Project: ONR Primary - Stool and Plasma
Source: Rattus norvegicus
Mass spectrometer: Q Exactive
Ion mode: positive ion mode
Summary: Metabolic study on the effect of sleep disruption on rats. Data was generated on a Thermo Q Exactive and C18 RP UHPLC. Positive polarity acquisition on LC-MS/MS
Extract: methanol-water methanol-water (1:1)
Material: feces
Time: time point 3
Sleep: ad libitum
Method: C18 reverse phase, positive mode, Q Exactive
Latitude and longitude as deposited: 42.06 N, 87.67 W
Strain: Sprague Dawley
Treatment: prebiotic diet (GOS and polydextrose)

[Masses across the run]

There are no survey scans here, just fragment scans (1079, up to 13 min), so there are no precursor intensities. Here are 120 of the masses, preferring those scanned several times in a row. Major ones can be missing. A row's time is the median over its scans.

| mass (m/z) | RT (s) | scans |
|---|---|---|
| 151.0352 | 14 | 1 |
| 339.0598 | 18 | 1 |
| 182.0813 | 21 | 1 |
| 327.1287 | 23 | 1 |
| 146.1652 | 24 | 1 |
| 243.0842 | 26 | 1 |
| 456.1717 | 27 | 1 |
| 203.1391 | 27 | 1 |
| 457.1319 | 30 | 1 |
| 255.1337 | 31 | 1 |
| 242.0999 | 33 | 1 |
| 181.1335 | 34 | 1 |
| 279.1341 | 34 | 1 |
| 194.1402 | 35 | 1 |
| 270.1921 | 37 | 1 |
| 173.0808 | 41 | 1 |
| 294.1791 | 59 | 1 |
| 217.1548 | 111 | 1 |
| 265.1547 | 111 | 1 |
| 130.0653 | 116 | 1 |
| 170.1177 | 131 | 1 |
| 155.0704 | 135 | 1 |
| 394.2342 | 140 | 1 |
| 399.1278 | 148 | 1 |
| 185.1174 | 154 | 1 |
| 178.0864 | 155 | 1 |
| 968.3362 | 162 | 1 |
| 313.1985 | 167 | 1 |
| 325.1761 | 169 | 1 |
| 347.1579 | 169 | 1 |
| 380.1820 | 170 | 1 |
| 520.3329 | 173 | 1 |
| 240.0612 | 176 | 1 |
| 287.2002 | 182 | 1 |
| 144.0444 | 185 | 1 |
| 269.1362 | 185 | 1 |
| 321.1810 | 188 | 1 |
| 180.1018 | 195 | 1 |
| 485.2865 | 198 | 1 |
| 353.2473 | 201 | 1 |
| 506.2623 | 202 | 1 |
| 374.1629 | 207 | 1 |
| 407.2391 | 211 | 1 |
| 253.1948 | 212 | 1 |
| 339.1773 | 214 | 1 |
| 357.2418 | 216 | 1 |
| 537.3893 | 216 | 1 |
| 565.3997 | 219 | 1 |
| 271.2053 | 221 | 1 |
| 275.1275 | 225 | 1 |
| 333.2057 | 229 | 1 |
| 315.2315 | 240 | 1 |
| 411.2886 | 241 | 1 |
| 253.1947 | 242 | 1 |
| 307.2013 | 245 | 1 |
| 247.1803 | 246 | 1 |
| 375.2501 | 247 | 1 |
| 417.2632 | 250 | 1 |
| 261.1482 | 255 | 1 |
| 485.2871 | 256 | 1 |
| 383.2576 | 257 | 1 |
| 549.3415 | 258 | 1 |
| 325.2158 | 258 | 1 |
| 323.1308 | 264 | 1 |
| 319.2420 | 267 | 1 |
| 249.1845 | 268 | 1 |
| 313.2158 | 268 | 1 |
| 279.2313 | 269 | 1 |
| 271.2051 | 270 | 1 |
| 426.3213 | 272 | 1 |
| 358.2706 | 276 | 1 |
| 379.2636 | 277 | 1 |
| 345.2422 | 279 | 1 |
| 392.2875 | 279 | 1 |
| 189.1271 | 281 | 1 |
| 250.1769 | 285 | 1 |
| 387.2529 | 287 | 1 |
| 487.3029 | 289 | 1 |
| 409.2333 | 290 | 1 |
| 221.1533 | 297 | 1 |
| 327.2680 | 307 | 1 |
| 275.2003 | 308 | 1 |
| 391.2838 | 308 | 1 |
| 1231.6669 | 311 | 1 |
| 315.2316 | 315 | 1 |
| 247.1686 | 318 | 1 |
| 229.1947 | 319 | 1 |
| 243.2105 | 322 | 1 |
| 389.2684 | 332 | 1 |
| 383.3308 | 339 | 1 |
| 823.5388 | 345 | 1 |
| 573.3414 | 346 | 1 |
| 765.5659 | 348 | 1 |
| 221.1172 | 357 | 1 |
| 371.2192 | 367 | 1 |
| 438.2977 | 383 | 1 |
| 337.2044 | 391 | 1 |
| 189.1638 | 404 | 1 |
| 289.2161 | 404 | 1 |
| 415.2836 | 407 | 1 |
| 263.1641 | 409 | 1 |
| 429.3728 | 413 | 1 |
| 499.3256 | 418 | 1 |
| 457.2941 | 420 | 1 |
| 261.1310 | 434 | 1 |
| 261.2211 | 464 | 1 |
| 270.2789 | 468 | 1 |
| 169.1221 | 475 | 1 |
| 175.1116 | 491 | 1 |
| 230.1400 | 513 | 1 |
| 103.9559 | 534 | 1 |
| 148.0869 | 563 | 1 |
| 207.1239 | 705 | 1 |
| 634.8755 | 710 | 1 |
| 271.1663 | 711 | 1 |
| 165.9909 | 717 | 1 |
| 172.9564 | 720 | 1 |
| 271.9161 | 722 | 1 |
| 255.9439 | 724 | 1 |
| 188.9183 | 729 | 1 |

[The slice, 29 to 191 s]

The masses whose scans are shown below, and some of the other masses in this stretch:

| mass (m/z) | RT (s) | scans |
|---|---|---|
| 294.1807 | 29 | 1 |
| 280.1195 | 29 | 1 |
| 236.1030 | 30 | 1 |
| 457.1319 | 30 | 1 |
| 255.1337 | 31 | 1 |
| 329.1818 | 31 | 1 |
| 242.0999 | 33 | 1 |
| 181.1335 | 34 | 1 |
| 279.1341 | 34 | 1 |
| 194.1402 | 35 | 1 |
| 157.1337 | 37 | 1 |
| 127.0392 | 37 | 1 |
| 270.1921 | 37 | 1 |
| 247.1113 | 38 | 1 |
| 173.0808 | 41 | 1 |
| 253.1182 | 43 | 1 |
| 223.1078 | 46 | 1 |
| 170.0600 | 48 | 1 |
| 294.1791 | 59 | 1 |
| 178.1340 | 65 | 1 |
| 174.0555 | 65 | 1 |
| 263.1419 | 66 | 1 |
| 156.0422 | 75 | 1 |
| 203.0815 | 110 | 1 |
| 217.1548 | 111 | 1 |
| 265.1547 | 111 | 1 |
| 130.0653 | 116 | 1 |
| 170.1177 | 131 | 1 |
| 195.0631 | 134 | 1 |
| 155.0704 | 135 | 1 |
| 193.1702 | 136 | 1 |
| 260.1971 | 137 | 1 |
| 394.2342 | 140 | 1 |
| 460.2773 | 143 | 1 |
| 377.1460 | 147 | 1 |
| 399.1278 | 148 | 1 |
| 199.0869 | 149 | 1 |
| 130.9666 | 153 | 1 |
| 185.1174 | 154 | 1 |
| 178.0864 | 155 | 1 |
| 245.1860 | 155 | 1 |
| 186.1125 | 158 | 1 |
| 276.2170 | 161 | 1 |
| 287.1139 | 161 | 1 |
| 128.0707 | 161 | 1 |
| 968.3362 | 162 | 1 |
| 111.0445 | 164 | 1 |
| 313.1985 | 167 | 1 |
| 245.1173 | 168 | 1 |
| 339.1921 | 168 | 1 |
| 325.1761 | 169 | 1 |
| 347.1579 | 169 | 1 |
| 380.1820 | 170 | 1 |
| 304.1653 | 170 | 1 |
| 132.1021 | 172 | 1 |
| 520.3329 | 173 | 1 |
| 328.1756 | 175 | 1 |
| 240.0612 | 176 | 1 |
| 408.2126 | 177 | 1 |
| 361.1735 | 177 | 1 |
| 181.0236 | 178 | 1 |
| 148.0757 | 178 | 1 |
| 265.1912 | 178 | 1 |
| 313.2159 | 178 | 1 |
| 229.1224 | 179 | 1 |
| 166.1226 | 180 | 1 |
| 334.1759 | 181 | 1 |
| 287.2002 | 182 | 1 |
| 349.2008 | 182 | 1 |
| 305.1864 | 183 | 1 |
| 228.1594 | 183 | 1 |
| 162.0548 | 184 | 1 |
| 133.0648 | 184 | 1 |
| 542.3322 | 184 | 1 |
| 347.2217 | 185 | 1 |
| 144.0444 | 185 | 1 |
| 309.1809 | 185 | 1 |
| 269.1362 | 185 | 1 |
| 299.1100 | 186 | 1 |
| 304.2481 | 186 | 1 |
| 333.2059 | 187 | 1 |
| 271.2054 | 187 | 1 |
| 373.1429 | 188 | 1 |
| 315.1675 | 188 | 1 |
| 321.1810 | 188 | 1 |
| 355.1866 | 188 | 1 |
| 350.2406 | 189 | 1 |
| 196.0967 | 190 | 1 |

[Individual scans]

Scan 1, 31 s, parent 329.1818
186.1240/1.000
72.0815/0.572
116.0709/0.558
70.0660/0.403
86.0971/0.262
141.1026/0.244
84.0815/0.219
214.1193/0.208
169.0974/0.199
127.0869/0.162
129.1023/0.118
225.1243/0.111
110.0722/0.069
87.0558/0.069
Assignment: Ion C14H25N4O5+, likely [M+H]+ of C14H24N4O5; structure open. Estimated probability 0.97.
Peak formulas, by exact mass: 70.0660 C4H8N+ | 72.0815 C4H10N+ | 84.0815 C5H10N+ | 86.0971 C5H12N+ | 87.0558 C3H7N2O+ | 110.0722 C5H8N3+ | 116.0709 C5H10NO2+ | 127.0869 C6H11N2O+ | 129.1023 C6H13N2O+ | 141.1026 C7H13N2O+ | 169.0974 C8H13N2O2+ | 186.1240 C8H16N3O2+ | 214.1193 C9H16N3O3+ | 225.1243 C11H17N2O3+
Structure candidates for C14H24N4O5 [M+H]+, most likely first: Asn-Val-Pro, CC(C)C(NC(=O)C(N)CC(N)=O)C(=O)N1CCCC1C(=O)O, p=48% | none of these, p=52%

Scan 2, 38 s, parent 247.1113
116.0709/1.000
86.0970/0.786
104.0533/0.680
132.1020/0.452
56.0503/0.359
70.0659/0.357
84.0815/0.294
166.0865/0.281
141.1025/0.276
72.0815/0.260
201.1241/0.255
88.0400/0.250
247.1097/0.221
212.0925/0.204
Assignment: Tentatively Methionylproline, CSCCC(N)C(=O)N1CCCC1C(=O)O or a related isomer (C10H18N2O3S, [M+H]+). Estimated probability 0.69.
Peak formulas, by exact mass: 56.0503 C3H6N+ | 70.0659 C4H8N+ | 72.0815 C4H10N+ | 84.0815 C5H10N+ | 86.0970 C5H12N+ | 88.0400 C3H6NO2+ | 104.0533 C4H10NS+ | 116.0709 C5H10NO2+ | 132.1020 C6H14NO2+ | 141.1025 C7H13N2O+ | 166.0865 C9H12NO2+ | 201.1241 C9H17N2O3+ (loss of CH2S) | 247.1097 precursor

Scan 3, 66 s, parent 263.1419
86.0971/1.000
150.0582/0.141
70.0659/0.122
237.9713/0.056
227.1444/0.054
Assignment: Ion C11H23N2O3S+, likely [M+H]+ of C11H22N2O3S; structure open. Estimated probability 0.99.
Peak formulas, by exact mass: 70.0659 C4H8N+ | 86.0971 C5H12N+ | 150.0582 C5H12NO2S+

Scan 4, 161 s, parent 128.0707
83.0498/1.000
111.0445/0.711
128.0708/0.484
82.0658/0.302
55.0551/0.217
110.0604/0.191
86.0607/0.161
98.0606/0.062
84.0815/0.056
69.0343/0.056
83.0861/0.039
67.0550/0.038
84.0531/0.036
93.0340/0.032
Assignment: The ion is C6H10NO2+. Estimated probability 0.96.
Peak formulas, by exact mass: 55.0551 C4H7+ (loss of C2H3NO2) | 69.0343 C4H5O+ (loss of C2H5NO) | 82.0658 C5H8N+ (loss of CH2O2) | 83.0498 C5H7O+ (loss of CH3NO) | 84.0815 C5H10N+ (loss of CO2) | 86.0607 C4H8NO+ (loss of C2H2O) | 98.0606 C5H8NO+ (loss of CH2O) | 110.0604 C6H8NO+ (loss of H2O) | 111.0445 C6H7O2+ (loss of NH3) | 128.0708 precursor

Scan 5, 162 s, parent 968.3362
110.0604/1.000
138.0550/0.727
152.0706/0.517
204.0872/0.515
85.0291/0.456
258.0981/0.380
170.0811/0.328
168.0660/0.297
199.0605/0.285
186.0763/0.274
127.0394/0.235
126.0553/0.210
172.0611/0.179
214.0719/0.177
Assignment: By mass alone: 172.0611 C7H10NO4+, 168.0660 C8H10NO3+, 152.0706 C8H10NO2+, 138.0550 C7H8NO2+, 127.0394 C6H7O3+, 126.0553 C6H8NO2+, 110.0604 C6H8NO+, 85.0291 C4H5O2+.

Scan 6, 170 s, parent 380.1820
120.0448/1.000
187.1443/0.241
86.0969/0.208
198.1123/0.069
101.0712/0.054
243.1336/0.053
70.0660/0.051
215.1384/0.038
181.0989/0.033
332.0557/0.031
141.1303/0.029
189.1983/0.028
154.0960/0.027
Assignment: Ion C18H26N3O6+, likely [M+H]+ of C18H25N3O6; structure open. Estimated probability 0.71.
Peak formulas, by exact mass: 70.0660 C4H8N+ | 86.0969 C5H12N+ | 101.0712 C4H9N2O+ | 120.0448 C7H6NO+ | 187.1443 C9H19N2O2+ | 198.1123 C10H16NO3+ | 243.1336 C11H19N2O4+

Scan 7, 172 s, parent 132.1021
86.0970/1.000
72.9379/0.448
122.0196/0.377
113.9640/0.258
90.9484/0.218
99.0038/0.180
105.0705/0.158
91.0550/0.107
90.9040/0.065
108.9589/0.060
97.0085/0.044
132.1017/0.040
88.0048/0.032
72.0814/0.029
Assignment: Tentatively Leucine, CC(C)CC(N)C(=O)O or a related isomer (C6H13NO2, [M+H]+). Much of the strong signal is not assigned to this ion.

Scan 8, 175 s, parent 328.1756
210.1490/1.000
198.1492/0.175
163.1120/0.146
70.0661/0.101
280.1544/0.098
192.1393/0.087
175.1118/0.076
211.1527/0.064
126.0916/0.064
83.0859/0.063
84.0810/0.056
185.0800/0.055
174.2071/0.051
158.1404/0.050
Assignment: Ion formula probably C16H26NO6+. Estimated probability 0.74.
Peak formulas, by exact mass: 70.0661 C4H8N+ | 83.0859 C6H11+ | 84.0810 C5H10N+ | 126.0916 C7H12NO+ | 163.1120 C11H15O+ | 175.1118 C12H15O+ | 192.1393 C12H18NO+ | 198.1492 C11H20NO2+ | 210.1490 C12H20NO2+ | 280.1544 C15H22NO4+ (loss of CH4O2)

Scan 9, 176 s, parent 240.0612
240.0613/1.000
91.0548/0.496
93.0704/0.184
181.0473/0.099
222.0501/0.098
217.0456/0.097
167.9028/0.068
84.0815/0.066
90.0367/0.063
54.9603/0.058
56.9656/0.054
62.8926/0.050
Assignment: Formula candidates: C9H10N3O5+, score 0.89. If right, neutral C9H9N3O5, [M+H]+. If C9H10N3O5+: assigned product ions: 93.0704 C7H9+, 91.0548 C7H7+. Neutral losses: H2O to 222.0501.

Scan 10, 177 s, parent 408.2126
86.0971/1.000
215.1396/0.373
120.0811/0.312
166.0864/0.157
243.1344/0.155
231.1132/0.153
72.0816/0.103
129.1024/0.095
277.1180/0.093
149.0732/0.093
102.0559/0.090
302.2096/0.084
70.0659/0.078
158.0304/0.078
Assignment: Tentatively Ile-Glu-Phe, CCC(C)C(N)C(=O)NC(CCC(=O)O)C(=O)NC(Cc1ccccc1)C(=O)O or a related isomer (C20H29N3O6, [M+H]+). Estimated probability 0.52.
Peak formulas, by exact mass: 70.0659 C4H8N+ | 72.0816 C4H10N+ | 86.0971 C5H12N+ | 102.0559 C4H8NO2+ | 120.0811 C8H10N+ | 129.1024 C6H13N2O+ | 166.0864 C9H12NO2+ | 215.1396 C10H19N2O3+ | 231.1132 C13H15N2O2+ | 243.1344 C11H19N2O4+ | 277.1180 C14H17N2O4+
Structure candidates for C20H29N3O6 [M+H]+, most likely first: Ile-Glu-Phe, CCC(C)C(N)C(=O)NC(CCC(=O)O)C(=O)NC(Cc1ccccc1)C(=O)O, p=34% | Leu-Glu-Phe, CC(C)CC(N)C(=O)NC(CCC(=O)O)C(=O)NC(Cc1ccccc1)C(=O)O, p=9% | Glu-Ile-Phe, CCC(C)C(NC(=O)C(N)CCC(=O)O)C(=O)NC(Cc1ccccc1)C(=O)O, p=4% | none of these, p=53%

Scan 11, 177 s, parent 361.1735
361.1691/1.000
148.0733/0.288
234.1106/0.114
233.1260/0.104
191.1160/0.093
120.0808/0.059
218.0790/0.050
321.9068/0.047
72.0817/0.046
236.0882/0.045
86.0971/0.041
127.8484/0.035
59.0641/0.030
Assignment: Formula candidates: C17H26N2NaO5+, score 0.20. By mass alone: 120.0808 C8H10N+, 86.0971 C5H12N+. Possible markers: 120.0808 (phenylalanine immonium).

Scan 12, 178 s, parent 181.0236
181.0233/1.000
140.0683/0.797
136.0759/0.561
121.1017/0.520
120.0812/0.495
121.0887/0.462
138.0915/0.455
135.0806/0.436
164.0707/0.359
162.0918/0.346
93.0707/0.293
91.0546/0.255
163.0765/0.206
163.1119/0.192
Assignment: No confident match or formula.

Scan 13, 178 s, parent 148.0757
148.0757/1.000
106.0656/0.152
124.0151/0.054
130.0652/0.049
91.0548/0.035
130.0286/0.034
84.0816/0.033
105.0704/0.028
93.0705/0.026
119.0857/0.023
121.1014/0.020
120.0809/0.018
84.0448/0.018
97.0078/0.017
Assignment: The ion is C9H10NO+. Estimated probability 1.00.
Peak formulas, by exact mass: 84.0448 C4H6NO+ (loss of C5H4) | 91.0548 C7H7+ (loss of C2H3NO) | 93.0705 C7H9+ (loss of C2HNO) | 105.0704 C8H9+ (loss of HNCO) | 106.0656 C7H8N+ (loss of C2H2O) | 120.0809 C8H10N+ (loss of CO) | 130.0652 C9H8N+ (loss of H2O) | 148.0757 precursor
Structure candidates for C9H9NO [M+H]+, most likely first: O=C1CCc2ccccc2N1, p=38% | 2,3-dihydro-1H-quinolin-4-one, O=C1CCNc2ccccc21, p=5% | none of these, p=57%

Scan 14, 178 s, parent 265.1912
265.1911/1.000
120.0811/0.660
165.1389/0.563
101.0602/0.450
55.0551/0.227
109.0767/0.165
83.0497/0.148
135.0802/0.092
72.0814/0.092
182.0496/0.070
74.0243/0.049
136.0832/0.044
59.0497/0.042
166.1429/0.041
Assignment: The ion is C15H25N2O2+. A better scan would help confirm this. Estimated probability 0.95.
Peak formulas, by exact mass: 55.0551 C4H7+ | 59.0497 C3H7O+ | 72.0814 C4H10N+ | 74.0243 C2H4NO2+ | 83.0497 C5H7O+ | 101.0602 C5H9O2+ | 109.0767 C6H9N2+ | 120.0811 C8H10N+ | 135.0802 C9H11O+ | 165.1389 C10H17N2+ | 265.1911 precursor

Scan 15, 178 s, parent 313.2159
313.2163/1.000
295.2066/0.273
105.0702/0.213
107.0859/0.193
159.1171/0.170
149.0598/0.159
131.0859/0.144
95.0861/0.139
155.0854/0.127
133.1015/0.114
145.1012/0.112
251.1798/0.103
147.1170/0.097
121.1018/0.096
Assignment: Neutral losses: H2O to 295.2066. By mass alone: 159.1171 C12H15+, 155.0854 C12H11+, 147.1170 C11H15+, 145.1012 C11H13+, 133.1015 C10H13+, 131.0859 C10H11+, 121.1018 C9H13+, 107.0859 C8H11+, 105.0702 C8H9+, 95.0861 C7H11+.

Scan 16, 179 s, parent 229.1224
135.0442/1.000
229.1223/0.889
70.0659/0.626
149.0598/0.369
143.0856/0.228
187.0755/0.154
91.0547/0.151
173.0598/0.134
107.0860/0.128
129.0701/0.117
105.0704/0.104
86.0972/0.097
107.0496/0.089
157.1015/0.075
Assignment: Neutral losses: C3H6 to 187.0755, C4H8 to 173.0598. By mass alone: 157.1015 C12H13+, 143.0856 C11H11+, 129.0701 C10H9+, 107.0860 C8H11+, 107.0496 C7H7O+, 105.0704 C8H9+, 91.0547 C7H7+, 86.0972 C5H12N+, 70.0659 C4H8N+. Possible markers: 91.0547 (benzyl or tropylium), 70.0659 (proline immonium).

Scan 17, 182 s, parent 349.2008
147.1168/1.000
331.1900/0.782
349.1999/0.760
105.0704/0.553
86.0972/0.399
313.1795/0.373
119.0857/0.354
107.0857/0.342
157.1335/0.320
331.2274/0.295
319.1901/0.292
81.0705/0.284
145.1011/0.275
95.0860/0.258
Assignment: Neutral losses: H2O to 331.1900, CH2O to 319.1901, 2 H2O to 313.1795. By mass alone: 157.1335 C8H17N2O+, 147.1168 C11H15+, 145.1011 C11H13+, 119.0857 C9H11+, 107.0857 C8H11+, 105.0704 C8H9+, 95.0860 C7H11+, 86.0972 C5H12N+, 81.0705 C6H9+. Possible markers: 86.0972 (leucine or isoleucine immonium).

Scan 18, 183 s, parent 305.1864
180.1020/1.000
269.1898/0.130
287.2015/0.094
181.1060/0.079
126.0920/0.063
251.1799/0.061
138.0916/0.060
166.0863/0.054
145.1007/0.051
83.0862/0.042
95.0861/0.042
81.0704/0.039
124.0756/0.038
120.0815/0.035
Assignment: Ion formula probably C17H25N2O3+. A better scan would help confirm this. Estimated probability 0.74.
Peak formulas, by exact mass: 83.0862 C6H11+ | 95.0861 C7H11+ | 126.0920 C7H12NO+ | 138.0916 C8H12NO+ | 145.1007 C11H13+ | 166.0863 C9H12NO2+ | 180.1020 C10H14NO2+

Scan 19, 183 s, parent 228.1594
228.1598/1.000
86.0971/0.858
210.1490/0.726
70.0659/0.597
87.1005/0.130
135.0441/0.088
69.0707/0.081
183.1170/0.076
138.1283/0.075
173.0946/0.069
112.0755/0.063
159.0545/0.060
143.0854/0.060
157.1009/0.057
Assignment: Ion formula probably C12H22NO3+. Estimated probability 0.76.
Peak formulas, by exact mass: 69.0707 C5H9+ | 70.0659 C4H8N+ | 86.0971 C5H12N+ | 112.0755 C6H10NO+ | 138.1283 C9H16N+ (loss of C3H6O3) | 143.0854 C11H11+ | 157.1009 C12H13+ | 210.1490 C12H20NO2+ (loss of H2O) | 228.1598 precursor

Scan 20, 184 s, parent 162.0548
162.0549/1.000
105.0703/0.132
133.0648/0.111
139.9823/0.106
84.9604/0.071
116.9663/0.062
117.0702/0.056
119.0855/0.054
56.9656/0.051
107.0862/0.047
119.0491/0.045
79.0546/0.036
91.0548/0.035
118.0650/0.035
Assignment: Ion formula probably C9H8NO2+.

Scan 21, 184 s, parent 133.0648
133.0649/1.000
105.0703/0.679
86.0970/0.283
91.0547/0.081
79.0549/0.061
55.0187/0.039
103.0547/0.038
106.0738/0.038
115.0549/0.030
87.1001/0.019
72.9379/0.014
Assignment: Neutral losses: CO to 105.0703, C2H2O to 91.0547. By mass alone: 105.0703 C8H9+, 103.0547 C8H7+, 91.0547 C7H7+, 86.0970 C5H12N+, 79.0549 C6H7+. Possible markers: 86.0970 (leucine or isoleucine immonium).

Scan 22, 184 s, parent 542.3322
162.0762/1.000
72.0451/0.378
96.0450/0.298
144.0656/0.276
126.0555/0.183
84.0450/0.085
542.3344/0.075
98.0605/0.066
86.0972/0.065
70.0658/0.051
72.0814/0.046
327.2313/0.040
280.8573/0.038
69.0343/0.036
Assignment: Formula candidates: C28H48NO9+, score 0.83. If C28H48NO9+: assigned product ions: 162.0762 C6H12NO4+, 144.0656 C6H10NO3+, 126.0555 C6H8NO2+, 98.0605 C5H8NO+, 96.0450 C5H6NO+, 86.0972 C5H12N+, 84.0450 C4H6NO+, 72.0814 C4H10N+, 72.0451 C3H6NO+, 70.0658 C4H8N+.

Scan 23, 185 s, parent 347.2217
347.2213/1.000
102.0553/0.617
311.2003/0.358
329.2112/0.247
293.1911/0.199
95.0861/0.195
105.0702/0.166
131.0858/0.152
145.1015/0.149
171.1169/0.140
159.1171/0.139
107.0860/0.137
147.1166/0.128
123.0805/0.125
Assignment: Neutral losses: H2O to 329.2112, 2 H2O to 311.2003, 3 H2O to 293.1911. By mass alone: 171.1169 C13H15+, 159.1171 C12H15+, 147.1166 C11H15+, 145.1015 C11H13+, 131.0858 C10H11+, 123.0805 C8H11O+, 107.0860 C8H11+, 105.0702 C8H9+, 102.0553 C4H8NO2+, 95.0861 C7H11+.

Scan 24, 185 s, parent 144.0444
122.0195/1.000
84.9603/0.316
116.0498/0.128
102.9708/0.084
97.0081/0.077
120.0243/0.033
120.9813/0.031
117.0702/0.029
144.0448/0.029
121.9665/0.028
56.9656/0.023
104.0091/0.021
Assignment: Ion formula probably C9H6NO+. A better scan would help confirm this. Much of the strong signal is not assigned to this ion.

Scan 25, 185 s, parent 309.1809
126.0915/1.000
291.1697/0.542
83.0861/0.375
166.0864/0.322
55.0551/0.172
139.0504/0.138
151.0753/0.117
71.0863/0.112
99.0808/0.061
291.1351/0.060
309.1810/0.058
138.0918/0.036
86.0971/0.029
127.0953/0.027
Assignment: Ion C16H25N2O4+, likely [M+H]+ of C16H24N2O4; structure open. A better scan would help confirm this. Estimated probability 0.70.
Peak formulas, by exact mass: 55.0551 C4H7+ | 71.0863 C5H11+ | 83.0861 C6H11+ | 99.0808 C6H11O+ | 126.0915 C7H12NO+ | 139.0504 C6H7N2O2+ | 151.0753 C9H11O2+ | 166.0864 C9H12NO2+ | 309.1810 precursor

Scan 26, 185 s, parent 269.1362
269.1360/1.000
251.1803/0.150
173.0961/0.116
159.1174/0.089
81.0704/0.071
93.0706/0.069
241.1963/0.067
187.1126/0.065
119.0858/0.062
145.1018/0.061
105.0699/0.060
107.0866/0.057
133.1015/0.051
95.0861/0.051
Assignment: Ion formula probably C12H22NaO5+. Another ion of the same compound would help confirm this. Estimated probability 0.51.
Peak formulas, by exact mass: 81.0704 C6H9+ | 93.0706 C7H9+ | 95.0861 C7H11+ | 105.0699 C8H9+ | 107.0866 C8H11+ | 119.0858 C9H11+ | 133.1015 C10H13+ | 145.1018 C11H13+ | 173.0961 C12H13O+ | 269.1360 precursor

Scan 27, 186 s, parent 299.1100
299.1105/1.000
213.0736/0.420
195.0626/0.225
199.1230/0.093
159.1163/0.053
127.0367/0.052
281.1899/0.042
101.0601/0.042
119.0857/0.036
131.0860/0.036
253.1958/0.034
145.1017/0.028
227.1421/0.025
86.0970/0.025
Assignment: Tentatively 3R-[3R-(3R-Hydroxybutyryloxy)-butyryloxy)buteric acid, CC(O)CC(=O)OC(C)CC(=O)OC(C)CC(=O)O (C12H20O7, [M+Na]+). Estimated probability 0.67.
Peak formulas, by exact mass: 101.0601 C5H9O2+ | 119.0857 C9H11+ | 127.0367 C4H8NaO3+ | 131.0860 C10H11+ | 145.1017 C11H13+ | 195.0626 C8H12NaO4+ | 213.0736 C8H14NaO5+ (loss of C4H6O2) | 299.1105 precursor
Structure candidates for C12H20O7 [M+Na]+, most likely first: 3R-[3R-(3R-Hydroxybutyryloxy)-butyryloxy)buteric acid, CC(O)CC(=O)OC(C)CC(=O)OC(C)CC(=O)O, p=67% | none of these, p=33%

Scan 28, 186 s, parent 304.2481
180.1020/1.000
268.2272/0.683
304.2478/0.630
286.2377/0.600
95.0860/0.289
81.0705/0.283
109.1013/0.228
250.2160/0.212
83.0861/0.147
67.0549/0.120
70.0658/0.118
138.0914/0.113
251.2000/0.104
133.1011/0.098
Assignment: Ion C16H34NO4+, likely [M+H]+ of C16H33NO4; structure open. Estimated probability 0.95.
Peak formulas, by exact mass: 67.0549 C5H7+ | 70.0658 C4H8N+ | 81.0705 C6H9+ | 83.0861 C6H11+ | 95.0860 C7H11+ | 109.1013 C8H13+ | 133.1011 C10H13+ | 138.0914 C8H12NO+ | 268.2272 C16H30NO2+ (loss of 2 H2O) | 286.2377 C16H32NO3+ (loss of H2O) | 304.2478 precursor

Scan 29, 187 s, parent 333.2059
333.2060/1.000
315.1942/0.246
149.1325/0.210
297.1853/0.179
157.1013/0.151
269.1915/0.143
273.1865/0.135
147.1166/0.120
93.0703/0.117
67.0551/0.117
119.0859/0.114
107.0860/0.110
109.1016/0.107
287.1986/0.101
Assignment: Neutral losses: 2 H2O to 297.1853, C2H4O2 to 273.1865, CH2O2 + H2O to 269.1915. By mass alone: 157.1013 C12H13+, 149.1325 C11H17+, 147.1166 C11H15+, 119.0859 C9H11+, 109.1016 C8H13+, 107.0860 C8H11+, 93.0703 C7H9+.

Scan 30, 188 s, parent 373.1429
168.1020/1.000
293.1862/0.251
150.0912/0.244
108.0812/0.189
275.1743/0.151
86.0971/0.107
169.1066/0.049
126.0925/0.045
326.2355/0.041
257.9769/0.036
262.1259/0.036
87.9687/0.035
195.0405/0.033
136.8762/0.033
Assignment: Formula candidates: C16H25N2O6S+, score 0.29. Neutral losses: SO3 to 293.1862. By mass alone: 108.0812 C7H10N+, 86.0971 C5H12N+.

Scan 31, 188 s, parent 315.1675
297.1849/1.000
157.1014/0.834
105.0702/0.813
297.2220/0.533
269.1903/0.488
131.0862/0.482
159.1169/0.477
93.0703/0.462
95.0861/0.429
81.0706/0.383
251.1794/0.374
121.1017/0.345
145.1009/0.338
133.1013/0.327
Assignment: By mass alone: 159.1169 C12H15+, 157.1014 C12H13+, 145.1009 C11H13+, 133.1013 C10H13+, 131.0862 C10H11+, 121.1017 C9H13+, 105.0702 C8H9+, 95.0861 C7H11+, 93.0703 C7H9+, 81.0706 C6H9+.

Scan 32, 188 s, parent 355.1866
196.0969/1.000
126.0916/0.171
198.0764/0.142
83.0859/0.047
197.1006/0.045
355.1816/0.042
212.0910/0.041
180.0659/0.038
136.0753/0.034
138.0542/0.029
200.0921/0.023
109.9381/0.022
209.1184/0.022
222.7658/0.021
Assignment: Formula candidates: C17H27N2O6+, score 0.28. By mass alone: 126.0916 C7H12NO+.

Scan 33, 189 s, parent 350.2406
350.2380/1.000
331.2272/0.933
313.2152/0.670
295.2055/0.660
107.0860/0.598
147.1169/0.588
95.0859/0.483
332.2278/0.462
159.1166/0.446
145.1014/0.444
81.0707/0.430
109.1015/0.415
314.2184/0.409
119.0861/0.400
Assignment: The ion is C21H33O4+. The selected precursor is its M+1 isotope peak. Estimated probability 0.98.

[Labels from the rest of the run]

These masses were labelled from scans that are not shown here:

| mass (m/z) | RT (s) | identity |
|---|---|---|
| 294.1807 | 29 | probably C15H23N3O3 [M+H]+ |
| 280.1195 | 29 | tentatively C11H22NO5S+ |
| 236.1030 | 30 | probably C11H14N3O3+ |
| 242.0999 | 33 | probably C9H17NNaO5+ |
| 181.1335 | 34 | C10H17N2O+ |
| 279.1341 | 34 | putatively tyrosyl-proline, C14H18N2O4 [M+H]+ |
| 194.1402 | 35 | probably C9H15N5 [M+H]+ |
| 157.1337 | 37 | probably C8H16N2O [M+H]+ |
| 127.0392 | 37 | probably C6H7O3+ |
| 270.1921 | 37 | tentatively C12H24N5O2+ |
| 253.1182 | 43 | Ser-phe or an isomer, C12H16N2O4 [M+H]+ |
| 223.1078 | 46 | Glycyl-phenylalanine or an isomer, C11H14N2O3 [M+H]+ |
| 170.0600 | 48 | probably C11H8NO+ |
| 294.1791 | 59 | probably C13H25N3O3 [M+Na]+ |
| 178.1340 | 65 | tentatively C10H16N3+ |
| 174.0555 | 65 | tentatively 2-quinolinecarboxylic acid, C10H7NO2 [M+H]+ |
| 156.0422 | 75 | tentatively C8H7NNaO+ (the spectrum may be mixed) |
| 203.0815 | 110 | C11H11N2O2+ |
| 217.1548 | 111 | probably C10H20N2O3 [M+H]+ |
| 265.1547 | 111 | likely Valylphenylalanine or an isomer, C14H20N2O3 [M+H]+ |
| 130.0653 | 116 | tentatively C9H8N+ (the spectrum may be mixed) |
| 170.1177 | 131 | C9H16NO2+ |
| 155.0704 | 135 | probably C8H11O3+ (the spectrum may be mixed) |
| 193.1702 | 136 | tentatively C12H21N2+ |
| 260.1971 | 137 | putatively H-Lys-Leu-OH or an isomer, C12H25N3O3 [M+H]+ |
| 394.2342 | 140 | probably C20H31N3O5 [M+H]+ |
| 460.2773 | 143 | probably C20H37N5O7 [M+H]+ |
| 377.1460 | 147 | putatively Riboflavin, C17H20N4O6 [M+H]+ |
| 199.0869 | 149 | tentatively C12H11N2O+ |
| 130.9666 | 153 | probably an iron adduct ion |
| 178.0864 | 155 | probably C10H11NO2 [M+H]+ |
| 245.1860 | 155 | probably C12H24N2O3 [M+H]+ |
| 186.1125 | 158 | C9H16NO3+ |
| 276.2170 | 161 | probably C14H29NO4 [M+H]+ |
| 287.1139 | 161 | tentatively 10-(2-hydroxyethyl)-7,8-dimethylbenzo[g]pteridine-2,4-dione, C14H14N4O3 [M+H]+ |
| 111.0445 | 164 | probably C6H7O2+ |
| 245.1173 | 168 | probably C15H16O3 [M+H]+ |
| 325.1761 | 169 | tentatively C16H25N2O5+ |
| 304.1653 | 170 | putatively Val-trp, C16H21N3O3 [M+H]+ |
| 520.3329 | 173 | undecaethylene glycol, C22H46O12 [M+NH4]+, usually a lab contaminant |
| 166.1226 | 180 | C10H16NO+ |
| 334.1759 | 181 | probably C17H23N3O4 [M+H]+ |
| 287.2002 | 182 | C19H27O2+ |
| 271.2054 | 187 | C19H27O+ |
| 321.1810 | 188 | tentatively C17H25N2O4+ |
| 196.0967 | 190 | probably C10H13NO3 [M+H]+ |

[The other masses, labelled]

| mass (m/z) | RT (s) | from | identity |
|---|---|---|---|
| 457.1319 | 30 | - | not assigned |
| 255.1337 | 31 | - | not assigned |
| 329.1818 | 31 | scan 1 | probably C14H24N4O5 [M+H]+ |
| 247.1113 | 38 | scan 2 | tentatively Methionylproline or an isomer, C10H18N2O3S [M+H]+ |
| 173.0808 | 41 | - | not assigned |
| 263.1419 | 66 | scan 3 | probably C11H22N2O3S [M+H]+ |
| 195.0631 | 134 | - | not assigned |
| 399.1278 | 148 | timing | probably [M+Na]+ of the molecule that gives 377.1460 (putatively Riboflavin) |
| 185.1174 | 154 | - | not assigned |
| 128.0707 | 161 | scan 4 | C6H10NO2+ |
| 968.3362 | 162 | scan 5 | not assigned |
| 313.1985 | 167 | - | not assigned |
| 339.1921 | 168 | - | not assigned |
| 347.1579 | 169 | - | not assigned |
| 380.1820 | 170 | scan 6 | probably C18H25N3O6 [M+H]+ |
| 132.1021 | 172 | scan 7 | tentatively Leucine or an isomer, C6H13NO2 [M+H]+ (the spectrum may be mixed) |
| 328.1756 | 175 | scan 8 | tentatively C16H26NO6+ |
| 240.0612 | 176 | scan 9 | not assigned |
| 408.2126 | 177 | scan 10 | tentatively Ile-Glu-Phe or an isomer, C20H29N3O6 [M+H]+ |
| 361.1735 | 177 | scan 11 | not assigned |
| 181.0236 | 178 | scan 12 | not assigned |
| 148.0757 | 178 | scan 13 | C9H10NO+ |
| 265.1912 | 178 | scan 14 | probably C15H25N2O2+ |
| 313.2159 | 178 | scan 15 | not assigned |
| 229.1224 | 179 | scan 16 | not assigned |
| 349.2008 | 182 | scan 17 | not assigned |
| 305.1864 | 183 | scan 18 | tentatively C17H25N2O3+ |
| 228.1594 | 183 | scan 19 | tentatively C12H22NO3+ |
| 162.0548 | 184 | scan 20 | tentatively C9H8NO2+ |
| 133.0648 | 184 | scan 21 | not assigned |
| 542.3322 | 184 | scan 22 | not assigned |
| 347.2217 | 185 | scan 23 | not assigned |
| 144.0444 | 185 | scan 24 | tentatively C9H6NO+ (the spectrum may be mixed) |
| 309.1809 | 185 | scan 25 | probably C16H24N2O4 [M+H]+ |
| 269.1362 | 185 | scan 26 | tentatively C12H22NaO5+ |
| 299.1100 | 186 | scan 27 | tentatively 3R-[3R-(3R-Hydroxybutyryloxy)-butyryloxy)buteric acid, C12H20O7 [M+Na]+ |
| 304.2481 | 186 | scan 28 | probably C16H33NO4 [M+H]+ |
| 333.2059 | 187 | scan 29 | not assigned |
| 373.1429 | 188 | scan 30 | not assigned |
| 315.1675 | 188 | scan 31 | not assigned |
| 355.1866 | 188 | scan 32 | not assigned |
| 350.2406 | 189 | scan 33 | perhaps an isotope peak of C21H33O4+ |

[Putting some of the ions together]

- At 147 s, 2 masses probably come from one molecule, putatively Riboflavin (C17H20N4O6): 377.1460 [M+H]+ and 399.1278 [M+Na]+.